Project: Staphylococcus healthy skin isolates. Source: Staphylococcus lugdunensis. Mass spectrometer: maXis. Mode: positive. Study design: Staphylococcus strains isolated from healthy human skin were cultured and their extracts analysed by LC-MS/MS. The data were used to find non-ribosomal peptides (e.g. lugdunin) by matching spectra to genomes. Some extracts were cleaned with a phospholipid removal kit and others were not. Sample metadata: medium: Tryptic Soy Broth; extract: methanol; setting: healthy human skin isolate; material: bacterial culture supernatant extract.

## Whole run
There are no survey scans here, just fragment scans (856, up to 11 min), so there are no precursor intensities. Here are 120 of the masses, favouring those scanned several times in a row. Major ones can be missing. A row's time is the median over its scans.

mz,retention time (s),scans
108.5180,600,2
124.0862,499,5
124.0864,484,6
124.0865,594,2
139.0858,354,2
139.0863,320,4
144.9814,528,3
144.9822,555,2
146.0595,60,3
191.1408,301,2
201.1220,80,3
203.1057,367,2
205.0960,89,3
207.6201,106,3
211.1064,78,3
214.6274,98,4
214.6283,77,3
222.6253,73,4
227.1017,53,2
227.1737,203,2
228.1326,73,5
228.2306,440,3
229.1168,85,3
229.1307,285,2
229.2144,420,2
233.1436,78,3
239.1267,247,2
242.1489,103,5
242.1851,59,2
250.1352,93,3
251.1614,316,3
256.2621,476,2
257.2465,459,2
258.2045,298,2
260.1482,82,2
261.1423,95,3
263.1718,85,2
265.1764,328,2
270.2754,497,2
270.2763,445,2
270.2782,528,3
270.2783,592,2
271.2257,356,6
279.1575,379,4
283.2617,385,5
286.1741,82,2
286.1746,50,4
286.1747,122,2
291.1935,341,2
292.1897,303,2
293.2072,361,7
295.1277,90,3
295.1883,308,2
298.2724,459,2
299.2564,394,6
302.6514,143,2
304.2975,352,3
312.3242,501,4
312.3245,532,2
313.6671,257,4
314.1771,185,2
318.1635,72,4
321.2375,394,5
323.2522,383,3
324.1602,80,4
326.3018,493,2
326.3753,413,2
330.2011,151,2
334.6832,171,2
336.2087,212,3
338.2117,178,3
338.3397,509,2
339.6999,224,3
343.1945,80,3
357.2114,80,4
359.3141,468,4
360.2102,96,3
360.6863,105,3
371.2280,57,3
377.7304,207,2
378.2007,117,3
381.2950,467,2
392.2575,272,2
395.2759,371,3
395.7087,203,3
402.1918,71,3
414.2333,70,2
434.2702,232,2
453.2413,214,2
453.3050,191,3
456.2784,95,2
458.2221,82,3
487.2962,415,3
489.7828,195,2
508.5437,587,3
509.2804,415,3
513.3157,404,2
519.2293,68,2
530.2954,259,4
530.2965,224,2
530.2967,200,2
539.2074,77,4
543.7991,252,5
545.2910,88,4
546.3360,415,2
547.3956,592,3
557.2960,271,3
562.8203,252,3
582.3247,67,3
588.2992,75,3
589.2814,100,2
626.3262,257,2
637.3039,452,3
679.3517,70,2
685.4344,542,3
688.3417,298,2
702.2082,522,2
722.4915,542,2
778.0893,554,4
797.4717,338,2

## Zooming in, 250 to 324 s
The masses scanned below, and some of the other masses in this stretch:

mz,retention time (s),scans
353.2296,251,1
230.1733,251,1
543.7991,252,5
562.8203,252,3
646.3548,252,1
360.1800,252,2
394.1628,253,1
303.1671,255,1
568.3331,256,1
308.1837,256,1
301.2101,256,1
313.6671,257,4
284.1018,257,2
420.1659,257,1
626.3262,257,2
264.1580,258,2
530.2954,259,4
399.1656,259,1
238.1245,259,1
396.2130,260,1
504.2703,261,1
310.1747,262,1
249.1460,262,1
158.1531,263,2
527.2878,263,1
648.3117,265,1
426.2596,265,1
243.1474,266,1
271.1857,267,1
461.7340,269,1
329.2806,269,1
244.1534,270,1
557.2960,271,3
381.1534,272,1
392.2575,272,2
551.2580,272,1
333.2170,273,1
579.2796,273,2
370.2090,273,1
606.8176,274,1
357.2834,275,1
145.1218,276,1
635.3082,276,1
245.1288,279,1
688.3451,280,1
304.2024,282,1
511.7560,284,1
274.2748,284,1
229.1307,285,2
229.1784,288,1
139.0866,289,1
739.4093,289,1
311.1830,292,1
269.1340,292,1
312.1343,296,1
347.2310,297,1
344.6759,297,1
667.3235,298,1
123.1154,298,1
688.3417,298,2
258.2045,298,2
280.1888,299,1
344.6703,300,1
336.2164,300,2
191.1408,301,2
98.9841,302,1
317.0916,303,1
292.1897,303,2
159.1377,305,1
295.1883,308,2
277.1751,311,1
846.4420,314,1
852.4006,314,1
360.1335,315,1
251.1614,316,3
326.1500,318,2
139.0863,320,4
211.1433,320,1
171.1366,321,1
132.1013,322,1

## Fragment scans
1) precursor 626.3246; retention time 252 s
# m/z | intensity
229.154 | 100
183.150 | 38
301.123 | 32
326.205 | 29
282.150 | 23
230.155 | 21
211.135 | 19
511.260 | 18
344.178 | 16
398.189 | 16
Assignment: Ion C31H44N7O7+, likely [M+H]+ of C31H43N7O7; structure open. A better scan would help confirm this. Confidence 0.79.

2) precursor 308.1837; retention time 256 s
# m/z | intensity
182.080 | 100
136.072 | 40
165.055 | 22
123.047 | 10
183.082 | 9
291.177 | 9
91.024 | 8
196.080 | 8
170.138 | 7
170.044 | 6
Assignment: [M+H]+ of C17H25NO4; a weak lead is Tyr-C8:0, CCCCCCCC(=O)NC(Cc1ccc(O)cc1)C(=O)O or something close to it. A better scan would help confirm this. Confidence 0.54.
Chance of each structure for C17H25NO4 [M+H]+:
Tyr-C8:0, CCCCCCCC(=O)NC(Cc1ccc(O)cc1)C(=O)O (0.15)
none of these (0.85)

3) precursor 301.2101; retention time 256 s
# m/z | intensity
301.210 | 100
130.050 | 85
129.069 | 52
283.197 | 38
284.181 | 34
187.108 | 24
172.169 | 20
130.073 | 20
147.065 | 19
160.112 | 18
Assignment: [M+H]+ of C15H28N2O4; a weak lead is Gln-C10:0, CCCCCCCCCC(=O)NC(CCC(N)=O)C(=O)O or something close to it. Confidence 0.51. Class: Carboxylic acids and derivatives.
Chance of each structure for C15H28N2O4 [M+H]+:
Gln-C10:0, CCCCCCCCCC(=O)NC(CCC(N)=O)C(=O)O (0.16)
none of these (0.84)

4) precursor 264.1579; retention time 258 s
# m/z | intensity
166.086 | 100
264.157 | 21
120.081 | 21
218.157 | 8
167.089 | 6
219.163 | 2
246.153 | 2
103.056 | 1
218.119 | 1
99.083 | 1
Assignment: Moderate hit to Phe-C6:0, CCCCCC(=O)NC(Cc1ccccc1)C(=O)O; C15H21NO3 as [M+H]+. The formula is firmer than the structure.

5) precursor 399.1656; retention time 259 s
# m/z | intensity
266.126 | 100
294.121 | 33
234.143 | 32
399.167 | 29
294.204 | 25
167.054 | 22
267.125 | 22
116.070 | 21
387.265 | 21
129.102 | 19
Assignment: Ion C20H23N4O5+, likely [M+H]+ of C20H22N4O5; structure open. A better scan would help confirm this. Confidence 0.89.
Chance of each structure for C20H22N4O5 [M+H]+:
CC(C)C(NC(=O)c1cc2c(cn1)[nH]c1ccccc12)C(=O)NC(CO)C(=O)O (in silico) (0.18)
none of these (0.82)

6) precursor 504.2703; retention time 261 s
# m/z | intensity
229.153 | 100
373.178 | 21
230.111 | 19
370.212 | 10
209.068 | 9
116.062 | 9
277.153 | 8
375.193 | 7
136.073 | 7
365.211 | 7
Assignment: Best ion formula, uncertain: C26H38N3O7+. A better scan would help confirm this. Confidence 0.78.
Chance of each structure for C26H37N3O7 [M+H]+:
CCC(C)C(NC(=O)C1CCCN1C(=O)C(NC(=O)c1ccccc1OC(C)=O)C(C)CC)C(=O)O (0.10)
none of these (0.90)

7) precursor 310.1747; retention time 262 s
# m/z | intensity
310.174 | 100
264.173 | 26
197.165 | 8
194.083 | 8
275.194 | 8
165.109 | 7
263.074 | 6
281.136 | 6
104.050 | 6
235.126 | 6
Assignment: Best ion formula, uncertain: C15H24N3O4+. This ion alone may not settle the call. Confidence 0.65.

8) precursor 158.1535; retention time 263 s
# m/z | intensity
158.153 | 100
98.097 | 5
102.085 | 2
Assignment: Ion C9H20NO+, likely [M+H]+ of C9H19NO; structure open. A better scan would help confirm this. Confidence 0.84.

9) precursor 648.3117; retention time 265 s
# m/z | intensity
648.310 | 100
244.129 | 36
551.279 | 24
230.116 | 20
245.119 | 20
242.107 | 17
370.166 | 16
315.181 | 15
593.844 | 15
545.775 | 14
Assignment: Ion C31H43N7NaO7+, likely [M+Na]+ of C31H43N7O7; structure open. Confidence 0.85. Class: Carboxylic acids and derivatives. This ion alone may not settle the call.

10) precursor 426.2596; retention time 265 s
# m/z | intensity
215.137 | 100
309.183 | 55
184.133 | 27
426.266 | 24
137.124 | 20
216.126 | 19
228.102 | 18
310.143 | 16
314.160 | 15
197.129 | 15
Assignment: No annotation.

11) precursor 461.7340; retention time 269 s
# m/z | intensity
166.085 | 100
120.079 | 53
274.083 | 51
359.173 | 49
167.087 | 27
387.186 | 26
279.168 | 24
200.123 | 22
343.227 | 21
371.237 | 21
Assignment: Unassigned.

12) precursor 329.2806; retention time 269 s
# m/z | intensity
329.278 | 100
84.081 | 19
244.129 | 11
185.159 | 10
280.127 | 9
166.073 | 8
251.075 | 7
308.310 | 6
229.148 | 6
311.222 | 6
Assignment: Best ion formula, uncertain: C18H37N2O3+. A better scan would help confirm this.

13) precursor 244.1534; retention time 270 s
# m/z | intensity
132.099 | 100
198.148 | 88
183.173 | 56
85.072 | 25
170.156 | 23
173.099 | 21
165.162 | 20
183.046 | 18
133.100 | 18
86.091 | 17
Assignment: Losses from the precursor: CH2O2 to 198.148.

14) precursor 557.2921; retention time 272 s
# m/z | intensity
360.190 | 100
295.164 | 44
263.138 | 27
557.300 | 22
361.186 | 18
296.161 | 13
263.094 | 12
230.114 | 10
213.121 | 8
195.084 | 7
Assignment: Ion C29H41N4O7+, likely [M+H]+ of C29H40N4O7; structure open. A better scan would help confirm this. Confidence 0.72.

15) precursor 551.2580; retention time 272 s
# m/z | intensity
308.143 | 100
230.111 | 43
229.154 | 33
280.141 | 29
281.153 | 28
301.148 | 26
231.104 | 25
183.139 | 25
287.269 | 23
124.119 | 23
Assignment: Ion C28H35N6O6+, likely [M+H]+ of C28H34N6O6; structure open. Confidence 0.82. Class: Carboxylic acids and derivatives. A better scan would help confirm this.

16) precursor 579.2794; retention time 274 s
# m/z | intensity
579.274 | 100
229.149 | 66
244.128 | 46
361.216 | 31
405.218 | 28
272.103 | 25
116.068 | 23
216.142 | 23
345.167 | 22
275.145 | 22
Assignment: Elutes with scan 14, and the two masses fit one molecule, C29H40N4O7, as [M+H]+ there and [M+Na]+ here. The ion is then C29H40N4NaO7+.

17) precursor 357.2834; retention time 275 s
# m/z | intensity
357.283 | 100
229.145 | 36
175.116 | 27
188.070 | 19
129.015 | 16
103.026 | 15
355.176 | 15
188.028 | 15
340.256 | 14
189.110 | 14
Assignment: Best ion formula, uncertain: C18H37N4O3+. A better scan would help confirm this.

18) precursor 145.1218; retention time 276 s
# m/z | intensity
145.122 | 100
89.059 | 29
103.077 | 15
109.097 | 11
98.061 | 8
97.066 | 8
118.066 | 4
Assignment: Ion formula C8H17O2+; adduct and structure open. A better scan would help confirm this.

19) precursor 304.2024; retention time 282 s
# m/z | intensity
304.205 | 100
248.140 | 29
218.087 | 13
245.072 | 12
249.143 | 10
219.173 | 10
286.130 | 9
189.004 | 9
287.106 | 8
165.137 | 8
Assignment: Best ion formula, uncertain: C17H26N3O2+. A better scan would help confirm this.

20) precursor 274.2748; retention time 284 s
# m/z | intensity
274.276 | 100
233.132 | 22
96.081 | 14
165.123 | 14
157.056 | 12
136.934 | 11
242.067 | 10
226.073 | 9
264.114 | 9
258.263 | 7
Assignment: Best ion formula, uncertain: C16H36NO2+. A better scan would help confirm this.

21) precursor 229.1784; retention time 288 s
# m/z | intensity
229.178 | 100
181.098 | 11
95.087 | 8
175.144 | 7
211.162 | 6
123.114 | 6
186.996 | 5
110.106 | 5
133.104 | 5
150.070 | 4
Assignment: Best ion formula, uncertain: C13H25O3+. A better scan would help confirm this.

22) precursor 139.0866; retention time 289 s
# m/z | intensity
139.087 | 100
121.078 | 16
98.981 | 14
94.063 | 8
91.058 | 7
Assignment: Ion C7H11N2O+, likely [M+H]+ of C7H10N2O; structure open. Confidence 0.90.
Chance of each structure for C7H10N2O [M+H]+:
(5-cyclopropyl-1H-imidazol-2-yl)methanol, OCc1ncc(C2CC2)[nH]1 (0.09)
2-(1-oxidopiperidin-1-ium-4-ylidene)acetonitrile, N#CC=C1CC[NH+]([O-])CC1 (0.06)
(3-amino-5-methyl-4-pyridinyl)methanol, Cc1cncc(N)c1CO (0.04)
2-amino-1-pyridin-3-ylethanol, NCC(O)c1cccnc1 (0.03)
none of these (0.78)

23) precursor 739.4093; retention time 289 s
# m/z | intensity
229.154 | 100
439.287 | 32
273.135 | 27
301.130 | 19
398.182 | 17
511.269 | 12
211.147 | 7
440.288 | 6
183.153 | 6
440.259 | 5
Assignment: Best ion formula, uncertain: C37H55N8O8+. Confidence 0.66.

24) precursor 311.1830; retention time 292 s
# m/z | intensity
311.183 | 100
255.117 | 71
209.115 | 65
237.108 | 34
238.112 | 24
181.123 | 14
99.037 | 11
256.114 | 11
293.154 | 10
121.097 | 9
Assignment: Best ion formula, uncertain: C17H27O5+. A better scan would help confirm this.

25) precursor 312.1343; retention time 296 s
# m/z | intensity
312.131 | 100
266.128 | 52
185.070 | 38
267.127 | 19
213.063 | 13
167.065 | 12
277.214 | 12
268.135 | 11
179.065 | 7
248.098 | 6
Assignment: Best ion formula, uncertain: C17H18N3O3+. Confidence 0.59.

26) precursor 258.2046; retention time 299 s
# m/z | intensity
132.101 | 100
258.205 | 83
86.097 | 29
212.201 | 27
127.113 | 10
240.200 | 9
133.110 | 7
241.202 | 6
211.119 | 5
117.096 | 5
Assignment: Ion C14H28NO3+, likely [M+H]+ of C14H27NO3; structure open. Confidence 0.95. Class: Carboxylic acids and derivatives.
Chance of each structure for C14H27NO3 [M+H]+:
Leu-C8:0, CCCCCCCC(=O)NC(CC(C)C)C(=O)O (0.14)
3-methyl-2-(octanoylamino)pentanoic acid, CCCCCCCC(=O)NC(C(=O)O)C(C)CC (in silico) (0.06)
none of these (0.80)

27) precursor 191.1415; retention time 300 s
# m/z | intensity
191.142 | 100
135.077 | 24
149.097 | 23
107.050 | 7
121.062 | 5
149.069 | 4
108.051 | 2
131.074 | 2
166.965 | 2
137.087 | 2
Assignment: Ion formula C13H19O+; adduct and structure open. A better scan would help confirm this.

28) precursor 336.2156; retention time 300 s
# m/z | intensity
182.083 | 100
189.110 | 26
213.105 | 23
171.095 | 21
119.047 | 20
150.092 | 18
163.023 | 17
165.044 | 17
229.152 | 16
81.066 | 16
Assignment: Ion formula C19H30NO4+; adduct and structure open. A better scan would help confirm this.

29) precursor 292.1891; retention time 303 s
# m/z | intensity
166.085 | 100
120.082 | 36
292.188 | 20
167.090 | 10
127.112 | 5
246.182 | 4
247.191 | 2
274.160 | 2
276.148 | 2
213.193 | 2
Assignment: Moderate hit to Phe-C8:0, CCCCCCCC(=O)NC(Cc1ccccc1)C(=O)O; C17H25NO3 as [M+H]+. The formula is firmer than the structure.

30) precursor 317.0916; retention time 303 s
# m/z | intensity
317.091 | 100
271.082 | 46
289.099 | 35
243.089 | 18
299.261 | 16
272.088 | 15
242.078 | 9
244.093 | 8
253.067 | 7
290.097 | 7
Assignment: Ion formula C19H13N2O3+; adduct and structure open. A better scan would help confirm this.

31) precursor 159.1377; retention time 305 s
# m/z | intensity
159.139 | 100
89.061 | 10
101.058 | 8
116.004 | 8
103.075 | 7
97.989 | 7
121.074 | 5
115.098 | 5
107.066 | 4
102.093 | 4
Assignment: Ion C9H19O2+, likely [M+H]+ of C9H18O2; structure open.

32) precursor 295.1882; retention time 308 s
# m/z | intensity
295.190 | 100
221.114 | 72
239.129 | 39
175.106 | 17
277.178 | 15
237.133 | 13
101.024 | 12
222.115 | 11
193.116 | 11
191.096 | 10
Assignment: Ion formula C17H27O4+; adduct and structure open. A better scan would help confirm this.

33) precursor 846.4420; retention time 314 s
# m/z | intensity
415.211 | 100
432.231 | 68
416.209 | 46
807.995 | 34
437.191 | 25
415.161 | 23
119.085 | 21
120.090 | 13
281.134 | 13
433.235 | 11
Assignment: Best ion formula, uncertain: C48H64NO12+. This ion alone may not settle the call. Confidence 0.73.

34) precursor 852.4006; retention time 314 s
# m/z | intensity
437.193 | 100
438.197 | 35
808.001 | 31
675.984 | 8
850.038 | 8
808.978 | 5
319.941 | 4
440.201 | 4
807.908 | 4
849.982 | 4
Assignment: Best ion formula, uncertain: C48H60NaO12+. What was isolated is the M+1 isotope of that ion. Confidence 0.73.

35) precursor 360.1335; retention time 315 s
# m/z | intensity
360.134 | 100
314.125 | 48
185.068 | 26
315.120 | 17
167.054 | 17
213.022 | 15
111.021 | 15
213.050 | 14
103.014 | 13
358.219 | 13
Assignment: Ion formula C21H18N3O3+; adduct and structure open. A better scan would help confirm this.

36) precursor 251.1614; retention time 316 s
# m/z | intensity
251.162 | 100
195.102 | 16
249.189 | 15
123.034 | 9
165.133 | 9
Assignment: Best ion formula, uncertain: C15H23O3+. A better scan would help confirm this.

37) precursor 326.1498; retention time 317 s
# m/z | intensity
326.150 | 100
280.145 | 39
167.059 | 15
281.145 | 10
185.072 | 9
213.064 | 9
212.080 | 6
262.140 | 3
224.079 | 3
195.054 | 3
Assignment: Ion C18H20N3O3+, likely [M+H]+ of C18H19N3O3; structure open. Confidence 0.94.
Chance of each structure for C18H19N3O3 [M+H]+:
CCC(C)C(NC(=O)c1cc2c(cn1)[nH]c1ccccc12)C(=O)O (0.12)
CCC(C)C(NC(=O)c1nccc2c1[nH]c1ccccc12)C(=O)O (in silico) (0.09)
CC(C)CC(NC(=O)c1cc2c(cn1)[nH]c1ccccc12)C(=O)O (0.05)
none of these (0.74)

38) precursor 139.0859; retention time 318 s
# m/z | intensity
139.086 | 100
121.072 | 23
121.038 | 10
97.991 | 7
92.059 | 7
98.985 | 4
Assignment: Best ion formula, uncertain: C7H11N2O+.

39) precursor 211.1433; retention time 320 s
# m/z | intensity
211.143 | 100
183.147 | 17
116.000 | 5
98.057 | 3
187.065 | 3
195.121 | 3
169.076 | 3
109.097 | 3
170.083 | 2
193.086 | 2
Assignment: Best ion formula, uncertain: C11H19N2O2+.

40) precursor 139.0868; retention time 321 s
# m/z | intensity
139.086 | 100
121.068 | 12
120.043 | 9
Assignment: Ion formula C7H11N2O+; adduct and structure open.

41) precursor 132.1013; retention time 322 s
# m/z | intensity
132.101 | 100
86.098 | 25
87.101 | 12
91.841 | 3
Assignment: Best ion formula, uncertain: C6H14NO2+. A better scan would help confirm this.

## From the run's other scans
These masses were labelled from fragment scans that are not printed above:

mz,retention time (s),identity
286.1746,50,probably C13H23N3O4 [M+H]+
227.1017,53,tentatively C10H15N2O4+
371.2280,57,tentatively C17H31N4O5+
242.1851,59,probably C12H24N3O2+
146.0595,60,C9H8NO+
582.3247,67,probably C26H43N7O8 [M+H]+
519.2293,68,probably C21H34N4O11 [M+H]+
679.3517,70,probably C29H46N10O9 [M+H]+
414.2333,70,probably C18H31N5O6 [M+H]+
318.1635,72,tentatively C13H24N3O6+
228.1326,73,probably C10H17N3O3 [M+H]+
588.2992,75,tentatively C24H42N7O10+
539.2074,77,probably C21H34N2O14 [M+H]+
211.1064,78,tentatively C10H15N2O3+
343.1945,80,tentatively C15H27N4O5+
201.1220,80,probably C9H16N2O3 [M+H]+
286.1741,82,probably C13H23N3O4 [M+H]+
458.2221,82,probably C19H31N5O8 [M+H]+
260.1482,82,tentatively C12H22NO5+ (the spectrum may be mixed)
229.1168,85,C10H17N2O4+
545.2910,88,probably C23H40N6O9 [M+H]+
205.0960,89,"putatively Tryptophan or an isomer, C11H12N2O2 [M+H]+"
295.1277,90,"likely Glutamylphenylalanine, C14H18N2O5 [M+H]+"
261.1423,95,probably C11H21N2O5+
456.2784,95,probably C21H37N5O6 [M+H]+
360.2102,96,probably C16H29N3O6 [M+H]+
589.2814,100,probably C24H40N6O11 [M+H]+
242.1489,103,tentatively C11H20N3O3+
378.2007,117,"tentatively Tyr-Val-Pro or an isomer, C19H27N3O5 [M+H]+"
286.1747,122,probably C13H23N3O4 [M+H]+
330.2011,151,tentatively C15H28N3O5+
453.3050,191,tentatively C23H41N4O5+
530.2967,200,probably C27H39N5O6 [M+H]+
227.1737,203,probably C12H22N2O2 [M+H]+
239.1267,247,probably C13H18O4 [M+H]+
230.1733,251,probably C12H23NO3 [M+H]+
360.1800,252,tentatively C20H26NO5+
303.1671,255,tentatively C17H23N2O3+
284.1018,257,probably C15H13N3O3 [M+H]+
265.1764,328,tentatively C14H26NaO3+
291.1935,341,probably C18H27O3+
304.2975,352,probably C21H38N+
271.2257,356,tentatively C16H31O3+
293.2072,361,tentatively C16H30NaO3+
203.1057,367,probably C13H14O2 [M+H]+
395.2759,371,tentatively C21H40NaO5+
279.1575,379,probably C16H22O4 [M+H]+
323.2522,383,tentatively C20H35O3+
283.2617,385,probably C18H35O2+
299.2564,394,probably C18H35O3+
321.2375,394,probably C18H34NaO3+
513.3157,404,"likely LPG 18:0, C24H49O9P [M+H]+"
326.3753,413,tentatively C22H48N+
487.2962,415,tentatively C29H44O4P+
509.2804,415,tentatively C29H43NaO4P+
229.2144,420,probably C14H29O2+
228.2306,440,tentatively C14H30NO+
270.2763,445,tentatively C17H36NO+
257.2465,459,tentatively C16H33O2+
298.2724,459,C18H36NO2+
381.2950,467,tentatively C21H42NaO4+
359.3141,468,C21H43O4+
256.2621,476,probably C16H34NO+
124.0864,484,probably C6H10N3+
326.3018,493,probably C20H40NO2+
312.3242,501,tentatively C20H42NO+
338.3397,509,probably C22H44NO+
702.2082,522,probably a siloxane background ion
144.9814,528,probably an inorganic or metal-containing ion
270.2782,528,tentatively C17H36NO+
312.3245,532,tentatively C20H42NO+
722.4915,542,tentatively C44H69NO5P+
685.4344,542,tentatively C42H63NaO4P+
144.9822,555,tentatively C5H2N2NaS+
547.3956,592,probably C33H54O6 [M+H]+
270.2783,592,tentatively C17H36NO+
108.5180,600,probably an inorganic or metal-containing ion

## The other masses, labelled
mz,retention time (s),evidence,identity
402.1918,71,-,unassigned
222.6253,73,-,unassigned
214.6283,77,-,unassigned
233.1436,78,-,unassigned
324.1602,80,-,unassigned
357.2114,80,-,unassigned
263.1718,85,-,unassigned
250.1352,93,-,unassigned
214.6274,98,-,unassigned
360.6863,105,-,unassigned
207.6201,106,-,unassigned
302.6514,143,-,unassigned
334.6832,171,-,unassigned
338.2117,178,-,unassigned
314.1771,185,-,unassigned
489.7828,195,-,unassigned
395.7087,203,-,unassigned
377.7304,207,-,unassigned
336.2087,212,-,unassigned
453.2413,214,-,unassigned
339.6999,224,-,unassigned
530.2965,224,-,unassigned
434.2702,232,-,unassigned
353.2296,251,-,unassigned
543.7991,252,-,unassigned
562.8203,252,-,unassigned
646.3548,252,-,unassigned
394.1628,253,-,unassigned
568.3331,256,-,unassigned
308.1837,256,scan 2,"tentatively Tyr-C8:0 or an isomer, C17H25NO4 [M+H]+"
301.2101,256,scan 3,"tentatively Gln-C10:0 or an isomer, C15H28N2O4 [M+H]+"
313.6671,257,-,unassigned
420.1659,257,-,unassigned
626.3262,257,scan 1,probably C31H43N7O7 [M+H]+
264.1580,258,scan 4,"tentatively Phe-C6:0 or an isomer, C15H21NO3 [M+H]+"
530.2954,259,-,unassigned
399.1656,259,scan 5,probably C20H22N4O5 [M+H]+
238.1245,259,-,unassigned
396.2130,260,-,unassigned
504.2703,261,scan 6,tentatively C26H38N3O7+
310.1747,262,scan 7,tentatively C15H24N3O4+
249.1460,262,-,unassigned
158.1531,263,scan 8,probably C9H19NO [M+H]+
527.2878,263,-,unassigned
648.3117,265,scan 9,probably C31H43N7O7 [M+Na]+
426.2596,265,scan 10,unassigned
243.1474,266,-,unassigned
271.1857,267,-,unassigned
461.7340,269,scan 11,unassigned
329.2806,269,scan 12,tentatively C18H37N2O3+
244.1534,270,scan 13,unassigned
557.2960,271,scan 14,probably C29H40N4O7 [M+H]+
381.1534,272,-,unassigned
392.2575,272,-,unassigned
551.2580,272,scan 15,probably C28H34N6O6 [M+H]+
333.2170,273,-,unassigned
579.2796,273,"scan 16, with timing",probably [M+Na]+ of the molecule that gives 557.2960 (C29H40N4O7)
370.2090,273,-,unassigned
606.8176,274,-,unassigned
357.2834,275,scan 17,tentatively C18H37N4O3+
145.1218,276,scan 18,probably C8H17O2+
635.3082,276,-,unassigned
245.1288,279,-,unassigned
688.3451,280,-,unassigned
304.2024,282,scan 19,tentatively C17H26N3O2+
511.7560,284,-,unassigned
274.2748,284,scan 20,tentatively C16H36NO2+
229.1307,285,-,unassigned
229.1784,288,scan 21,tentatively C13H25O3+
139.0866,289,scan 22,probably C7H10N2O [M+H]+
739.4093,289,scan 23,tentatively C37H55N8O8+
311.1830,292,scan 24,tentatively C17H27O5+
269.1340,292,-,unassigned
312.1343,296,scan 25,tentatively C17H18N3O3+
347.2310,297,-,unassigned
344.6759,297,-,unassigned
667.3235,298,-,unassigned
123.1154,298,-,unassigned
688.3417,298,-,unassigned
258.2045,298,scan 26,probably C14H27NO3 [M+H]+
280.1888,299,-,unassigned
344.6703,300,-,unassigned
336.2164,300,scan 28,probably C19H30NO4+
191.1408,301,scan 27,probably C13H19O+
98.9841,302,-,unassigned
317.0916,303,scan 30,probably C19H13N2O3+
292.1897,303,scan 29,"tentatively Phe-C8:0 or an isomer, C17H25NO3 [M+H]+"
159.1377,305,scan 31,probably C9H18O2 [M+H]+
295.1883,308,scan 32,probably C17H27O4+
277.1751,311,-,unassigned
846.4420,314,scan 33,tentatively C48H64NO12+
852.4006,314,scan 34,perhaps an isotope peak of C48H60NaO12+
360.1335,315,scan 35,probably C21H18N3O3+
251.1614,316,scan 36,tentatively C15H23O3+
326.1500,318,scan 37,probably C18H19N3O3 [M+H]+
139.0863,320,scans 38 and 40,tentatively C7H11N2O+
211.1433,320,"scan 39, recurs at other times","tentatively C11H19N2O2+ (perhaps background, or a peak's tail)"
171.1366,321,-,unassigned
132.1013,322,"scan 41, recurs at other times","tentatively C6H14NO2+ (perhaps background, or a peak's tail)"
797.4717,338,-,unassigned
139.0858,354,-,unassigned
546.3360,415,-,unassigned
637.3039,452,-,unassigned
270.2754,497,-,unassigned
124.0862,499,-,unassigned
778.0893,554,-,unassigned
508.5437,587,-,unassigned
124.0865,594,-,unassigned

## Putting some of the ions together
- At 271 s, 2 masses probably come from one molecule, C29H40N4O7: 557.2960 [M+H]+ and 579.2796 [M+Na]+.